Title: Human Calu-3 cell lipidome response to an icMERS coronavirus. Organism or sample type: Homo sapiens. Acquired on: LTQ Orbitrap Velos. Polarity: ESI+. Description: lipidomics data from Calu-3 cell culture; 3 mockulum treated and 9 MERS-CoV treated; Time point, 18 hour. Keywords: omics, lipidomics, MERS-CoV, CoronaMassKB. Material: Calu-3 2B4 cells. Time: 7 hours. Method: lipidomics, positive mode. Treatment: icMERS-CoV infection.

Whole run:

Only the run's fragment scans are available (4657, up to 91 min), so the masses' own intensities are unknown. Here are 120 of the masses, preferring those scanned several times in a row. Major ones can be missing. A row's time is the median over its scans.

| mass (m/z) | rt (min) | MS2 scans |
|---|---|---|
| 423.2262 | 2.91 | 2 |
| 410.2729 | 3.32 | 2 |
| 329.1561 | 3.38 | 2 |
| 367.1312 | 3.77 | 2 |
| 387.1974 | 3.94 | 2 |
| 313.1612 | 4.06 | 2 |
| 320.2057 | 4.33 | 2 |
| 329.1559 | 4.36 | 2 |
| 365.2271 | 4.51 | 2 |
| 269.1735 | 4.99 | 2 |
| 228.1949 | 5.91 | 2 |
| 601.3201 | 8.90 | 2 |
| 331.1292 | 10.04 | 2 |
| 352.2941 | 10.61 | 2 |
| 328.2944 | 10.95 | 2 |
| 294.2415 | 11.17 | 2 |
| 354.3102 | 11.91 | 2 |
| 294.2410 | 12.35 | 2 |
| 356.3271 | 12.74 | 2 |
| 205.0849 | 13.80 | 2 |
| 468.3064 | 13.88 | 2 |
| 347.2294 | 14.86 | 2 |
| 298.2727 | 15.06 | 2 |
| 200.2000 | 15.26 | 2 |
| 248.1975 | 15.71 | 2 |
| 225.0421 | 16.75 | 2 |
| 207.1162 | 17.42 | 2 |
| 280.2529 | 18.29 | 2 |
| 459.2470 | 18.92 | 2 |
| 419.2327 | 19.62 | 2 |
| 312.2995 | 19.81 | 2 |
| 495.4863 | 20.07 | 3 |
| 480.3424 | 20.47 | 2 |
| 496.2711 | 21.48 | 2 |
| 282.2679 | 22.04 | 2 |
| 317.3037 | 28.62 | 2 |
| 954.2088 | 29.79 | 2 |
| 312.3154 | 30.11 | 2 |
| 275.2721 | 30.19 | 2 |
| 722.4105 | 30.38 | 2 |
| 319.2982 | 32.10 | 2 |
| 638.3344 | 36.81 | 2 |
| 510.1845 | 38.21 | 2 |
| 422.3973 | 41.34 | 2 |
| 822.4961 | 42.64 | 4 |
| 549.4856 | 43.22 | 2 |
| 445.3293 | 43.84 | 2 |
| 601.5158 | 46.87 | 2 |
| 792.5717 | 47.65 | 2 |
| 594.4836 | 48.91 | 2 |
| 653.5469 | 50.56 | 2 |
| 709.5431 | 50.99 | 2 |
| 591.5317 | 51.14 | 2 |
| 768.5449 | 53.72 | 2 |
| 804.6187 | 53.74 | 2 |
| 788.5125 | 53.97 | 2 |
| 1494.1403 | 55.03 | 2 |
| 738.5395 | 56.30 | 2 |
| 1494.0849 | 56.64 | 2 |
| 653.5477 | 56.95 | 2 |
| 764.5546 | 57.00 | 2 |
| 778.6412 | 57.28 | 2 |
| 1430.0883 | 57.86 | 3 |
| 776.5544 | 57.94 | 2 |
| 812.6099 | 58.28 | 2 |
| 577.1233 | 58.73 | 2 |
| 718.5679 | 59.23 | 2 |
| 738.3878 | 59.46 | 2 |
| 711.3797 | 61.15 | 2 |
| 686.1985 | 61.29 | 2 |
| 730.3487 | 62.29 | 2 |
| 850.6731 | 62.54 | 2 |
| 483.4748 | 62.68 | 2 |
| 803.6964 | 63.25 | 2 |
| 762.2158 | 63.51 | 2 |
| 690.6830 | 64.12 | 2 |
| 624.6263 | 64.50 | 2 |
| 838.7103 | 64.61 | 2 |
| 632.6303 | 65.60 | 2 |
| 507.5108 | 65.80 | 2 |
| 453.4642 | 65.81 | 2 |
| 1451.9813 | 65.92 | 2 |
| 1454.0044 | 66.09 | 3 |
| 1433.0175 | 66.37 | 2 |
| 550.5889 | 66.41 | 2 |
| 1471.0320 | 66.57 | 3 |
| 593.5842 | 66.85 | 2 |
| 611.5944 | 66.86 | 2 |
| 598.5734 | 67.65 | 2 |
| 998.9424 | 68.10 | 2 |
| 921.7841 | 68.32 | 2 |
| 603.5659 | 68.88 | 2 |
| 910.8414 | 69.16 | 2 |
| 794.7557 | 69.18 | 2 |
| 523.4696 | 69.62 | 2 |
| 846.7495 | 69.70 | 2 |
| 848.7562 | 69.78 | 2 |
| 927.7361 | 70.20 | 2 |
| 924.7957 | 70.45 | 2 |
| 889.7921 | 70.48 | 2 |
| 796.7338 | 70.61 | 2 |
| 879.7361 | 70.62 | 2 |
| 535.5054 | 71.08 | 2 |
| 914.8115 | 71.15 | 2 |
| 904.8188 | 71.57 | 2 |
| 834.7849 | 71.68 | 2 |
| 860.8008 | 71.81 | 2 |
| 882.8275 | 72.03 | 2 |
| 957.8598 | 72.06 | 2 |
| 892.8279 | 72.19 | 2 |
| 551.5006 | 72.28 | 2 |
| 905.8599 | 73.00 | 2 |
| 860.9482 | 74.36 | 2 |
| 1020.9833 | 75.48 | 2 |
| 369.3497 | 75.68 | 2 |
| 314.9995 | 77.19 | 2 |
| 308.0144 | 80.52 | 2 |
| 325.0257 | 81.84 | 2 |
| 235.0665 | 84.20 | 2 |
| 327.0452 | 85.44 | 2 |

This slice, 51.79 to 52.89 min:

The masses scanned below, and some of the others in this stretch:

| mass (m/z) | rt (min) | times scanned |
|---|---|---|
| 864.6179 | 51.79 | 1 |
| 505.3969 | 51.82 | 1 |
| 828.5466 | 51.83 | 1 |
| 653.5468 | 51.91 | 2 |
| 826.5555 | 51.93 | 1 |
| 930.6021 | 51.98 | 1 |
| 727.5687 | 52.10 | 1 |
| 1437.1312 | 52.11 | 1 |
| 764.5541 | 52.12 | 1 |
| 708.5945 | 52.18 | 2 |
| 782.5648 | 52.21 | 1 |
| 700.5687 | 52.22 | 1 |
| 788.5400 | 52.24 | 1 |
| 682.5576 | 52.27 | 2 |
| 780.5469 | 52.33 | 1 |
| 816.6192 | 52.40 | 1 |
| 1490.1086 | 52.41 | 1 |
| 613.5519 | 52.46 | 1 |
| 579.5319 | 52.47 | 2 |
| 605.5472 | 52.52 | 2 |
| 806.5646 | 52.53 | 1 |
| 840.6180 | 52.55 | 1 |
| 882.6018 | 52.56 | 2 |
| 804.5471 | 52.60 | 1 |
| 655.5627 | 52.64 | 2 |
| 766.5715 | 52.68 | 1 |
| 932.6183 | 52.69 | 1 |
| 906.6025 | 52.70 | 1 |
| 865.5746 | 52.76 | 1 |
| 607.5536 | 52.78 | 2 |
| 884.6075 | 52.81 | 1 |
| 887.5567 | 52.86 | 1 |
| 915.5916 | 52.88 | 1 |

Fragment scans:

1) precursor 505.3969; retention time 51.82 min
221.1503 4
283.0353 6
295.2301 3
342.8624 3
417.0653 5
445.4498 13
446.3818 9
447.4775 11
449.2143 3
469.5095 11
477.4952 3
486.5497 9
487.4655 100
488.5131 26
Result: Likely siloxane background ion. This scan alone may not settle the call. Estimated probability 0.93.

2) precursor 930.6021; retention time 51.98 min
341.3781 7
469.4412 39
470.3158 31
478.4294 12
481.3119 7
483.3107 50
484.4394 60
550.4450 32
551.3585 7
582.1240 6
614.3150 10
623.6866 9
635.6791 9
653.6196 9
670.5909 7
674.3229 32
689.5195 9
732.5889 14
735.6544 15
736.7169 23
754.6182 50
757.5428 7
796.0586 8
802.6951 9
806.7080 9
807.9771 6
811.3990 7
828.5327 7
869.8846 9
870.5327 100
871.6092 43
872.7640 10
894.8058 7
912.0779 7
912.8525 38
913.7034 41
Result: Best ion formula, uncertain: C49H89NO13P+.

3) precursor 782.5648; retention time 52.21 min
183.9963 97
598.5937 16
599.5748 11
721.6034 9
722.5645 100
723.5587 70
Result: Best ion formula, uncertain: C44H81NO8P+.

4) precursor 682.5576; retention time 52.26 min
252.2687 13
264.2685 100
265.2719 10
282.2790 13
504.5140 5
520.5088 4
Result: Likely the lipid HexCer 34:1;O2 (C40H77NO8, [M+H-H2O]+). Estimated probability 0.81.
Peak assignments: m/z 252.2687 C17H34N+; m/z 264.2685 C18H34N+; m/z 282.2790 C18H36NO+; m/z 504.5140 C34H66NO+

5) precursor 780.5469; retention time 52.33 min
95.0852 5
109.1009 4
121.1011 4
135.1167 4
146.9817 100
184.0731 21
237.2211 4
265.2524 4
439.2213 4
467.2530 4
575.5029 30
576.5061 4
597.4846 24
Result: Ion C42H80NNaO8P+, likely [M+Na]+ of C42H80NO8P; structure open. Estimated probability 0.81.
Peak assignments: m/z 95.0852 C7H11+; m/z 135.1167 C10H15+; m/z 146.9817 C2H5NaO4P+; m/z 237.2211 C16H29O+; m/z 439.2213 C21H37NaO6P+; m/z 467.2530 C23H41NaO6P+; m/z 575.5029 C37H67O4+

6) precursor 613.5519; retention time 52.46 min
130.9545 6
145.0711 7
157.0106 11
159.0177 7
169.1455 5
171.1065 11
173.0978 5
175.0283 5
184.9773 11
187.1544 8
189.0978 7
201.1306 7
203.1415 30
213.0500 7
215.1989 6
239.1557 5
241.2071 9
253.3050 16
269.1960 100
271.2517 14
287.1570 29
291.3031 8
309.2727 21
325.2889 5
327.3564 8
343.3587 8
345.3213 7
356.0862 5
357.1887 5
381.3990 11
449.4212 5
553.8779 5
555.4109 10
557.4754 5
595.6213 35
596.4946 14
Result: Best ion formula, uncertain: C41H73O3+. This scan alone may not settle the call. Much of the strong signal is not assigned to this ion.

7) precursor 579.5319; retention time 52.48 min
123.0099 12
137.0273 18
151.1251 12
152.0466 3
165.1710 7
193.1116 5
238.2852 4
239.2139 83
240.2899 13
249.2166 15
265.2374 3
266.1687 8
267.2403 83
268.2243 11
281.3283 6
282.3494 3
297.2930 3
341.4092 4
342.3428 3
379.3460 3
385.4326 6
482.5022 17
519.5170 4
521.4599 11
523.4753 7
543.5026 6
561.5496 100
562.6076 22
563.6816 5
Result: Ion formula C37H71O4+; adduct and structure open. This scan alone may not settle the call.

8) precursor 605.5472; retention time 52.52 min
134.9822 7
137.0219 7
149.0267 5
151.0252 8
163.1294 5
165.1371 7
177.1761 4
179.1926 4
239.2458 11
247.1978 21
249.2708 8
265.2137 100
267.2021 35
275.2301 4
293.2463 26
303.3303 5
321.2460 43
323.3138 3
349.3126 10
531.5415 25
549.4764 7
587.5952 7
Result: Ion formula C39H73O4+; adduct and structure open. This scan alone may not settle the call.

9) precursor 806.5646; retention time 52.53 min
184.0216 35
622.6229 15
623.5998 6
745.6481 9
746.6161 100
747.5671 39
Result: Best ion formula, uncertain: C46H81NO8P+. This scan alone may not settle the call. Much of the strong signal is not assigned to this ion.

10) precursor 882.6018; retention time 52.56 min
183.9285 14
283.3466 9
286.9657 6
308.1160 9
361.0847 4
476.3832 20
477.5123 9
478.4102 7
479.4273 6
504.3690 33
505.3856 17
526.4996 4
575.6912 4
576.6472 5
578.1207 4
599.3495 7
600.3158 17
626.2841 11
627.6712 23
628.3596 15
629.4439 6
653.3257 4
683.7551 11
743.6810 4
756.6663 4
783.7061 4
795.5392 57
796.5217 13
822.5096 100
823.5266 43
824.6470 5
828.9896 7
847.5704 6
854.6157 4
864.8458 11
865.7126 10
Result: Best ion formula, uncertain: C45H89NO13P+. This ion alone may not settle the call.

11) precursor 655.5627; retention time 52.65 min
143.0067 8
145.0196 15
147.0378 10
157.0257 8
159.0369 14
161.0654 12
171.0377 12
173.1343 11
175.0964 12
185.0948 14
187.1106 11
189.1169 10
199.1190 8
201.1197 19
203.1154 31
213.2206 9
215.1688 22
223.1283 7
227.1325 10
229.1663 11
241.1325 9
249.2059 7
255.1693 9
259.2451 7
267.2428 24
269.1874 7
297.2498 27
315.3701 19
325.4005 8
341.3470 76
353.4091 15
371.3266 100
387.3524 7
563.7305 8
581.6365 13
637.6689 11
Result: Best ion formula, uncertain: C43H75O4+. Much of the strong signal is not assigned to this ion.

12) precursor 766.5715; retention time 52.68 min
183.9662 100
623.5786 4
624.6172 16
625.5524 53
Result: Best ion formula, uncertain: C44H81NO7P+. Much of the strong signal is not assigned to this ion.

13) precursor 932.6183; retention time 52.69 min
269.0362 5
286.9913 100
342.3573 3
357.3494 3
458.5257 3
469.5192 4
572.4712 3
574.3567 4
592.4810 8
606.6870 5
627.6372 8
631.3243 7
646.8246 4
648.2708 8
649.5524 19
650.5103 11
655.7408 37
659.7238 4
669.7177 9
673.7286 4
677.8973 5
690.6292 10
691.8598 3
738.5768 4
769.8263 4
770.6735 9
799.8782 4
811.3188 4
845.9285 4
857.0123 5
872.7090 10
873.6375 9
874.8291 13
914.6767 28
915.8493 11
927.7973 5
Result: Best ion formula, uncertain: C49H91NO13P+. Estimated probability 0.58.
Peak assignments: m/z 269.0362 C15H10O3P+; m/z 286.9913 C9H5NO10+•; m/z 631.3243 C31H52O11P+; m/z 649.5524 C37H78O6P+; m/z 650.5103 C35H73NO7P+

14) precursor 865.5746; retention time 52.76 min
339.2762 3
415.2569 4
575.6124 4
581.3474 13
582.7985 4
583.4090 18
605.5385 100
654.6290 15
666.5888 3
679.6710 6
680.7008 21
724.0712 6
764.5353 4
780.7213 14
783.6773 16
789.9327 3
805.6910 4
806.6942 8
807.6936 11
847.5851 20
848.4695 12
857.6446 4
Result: Best ion formula, uncertain: C45H86O13P+. This ion alone may not settle the call.

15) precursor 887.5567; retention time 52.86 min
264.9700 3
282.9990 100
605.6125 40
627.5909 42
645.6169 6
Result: Best ion formula, uncertain: C45H85NaO13P+. This scan alone may not settle the call. Estimated probability 0.70.
Peak assignments: m/z 627.5909 C39H79O5+

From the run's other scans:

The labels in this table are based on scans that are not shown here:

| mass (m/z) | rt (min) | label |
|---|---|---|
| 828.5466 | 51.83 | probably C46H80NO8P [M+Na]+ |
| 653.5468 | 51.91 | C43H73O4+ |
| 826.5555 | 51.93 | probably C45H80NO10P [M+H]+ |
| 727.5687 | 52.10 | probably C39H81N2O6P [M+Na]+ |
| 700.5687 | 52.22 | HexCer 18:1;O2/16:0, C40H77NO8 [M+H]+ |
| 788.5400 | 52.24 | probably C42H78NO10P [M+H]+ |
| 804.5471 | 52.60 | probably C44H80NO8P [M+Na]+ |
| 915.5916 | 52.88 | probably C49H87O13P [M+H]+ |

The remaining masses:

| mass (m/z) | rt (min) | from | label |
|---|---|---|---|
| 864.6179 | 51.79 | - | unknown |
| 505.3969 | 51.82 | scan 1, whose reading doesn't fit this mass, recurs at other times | unknown (perhaps background, or a peak's tail) |
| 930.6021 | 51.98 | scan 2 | tentatively C49H89NO13P+ |
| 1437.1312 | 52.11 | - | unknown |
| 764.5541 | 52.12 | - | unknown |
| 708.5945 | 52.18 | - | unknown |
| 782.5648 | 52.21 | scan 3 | tentatively C44H81NO8P+ |
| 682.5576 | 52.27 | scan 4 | likely HexCer 34:1;O2, C40H77NO8 [M+H-H2O]+ |
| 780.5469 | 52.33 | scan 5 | probably C42H80NO8P [M+Na]+ |
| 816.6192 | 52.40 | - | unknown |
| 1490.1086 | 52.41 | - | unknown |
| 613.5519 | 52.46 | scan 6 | tentatively C41H73O3+ (the spectrum may be mixed) |
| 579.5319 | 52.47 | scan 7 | probably C37H71O4+ |
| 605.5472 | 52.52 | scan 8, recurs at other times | probably C39H73O4+ (perhaps background, or a peak's tail) |
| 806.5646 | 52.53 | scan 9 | tentatively C46H81NO8P+ (the spectrum may be mixed) |
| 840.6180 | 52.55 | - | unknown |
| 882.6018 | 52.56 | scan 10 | tentatively C45H89NO13P+ |
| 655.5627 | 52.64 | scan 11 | tentatively C43H75O4+ (the spectrum may be mixed) |
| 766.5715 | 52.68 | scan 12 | tentatively C44H81NO7P+ (the spectrum may be mixed) |
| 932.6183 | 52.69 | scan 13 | tentatively C49H91NO13P+ |
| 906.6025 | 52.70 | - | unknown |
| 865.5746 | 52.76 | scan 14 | tentatively C45H86O13P+ |
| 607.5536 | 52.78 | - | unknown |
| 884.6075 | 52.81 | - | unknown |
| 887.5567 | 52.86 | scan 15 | tentatively C45H85NaO13P+ |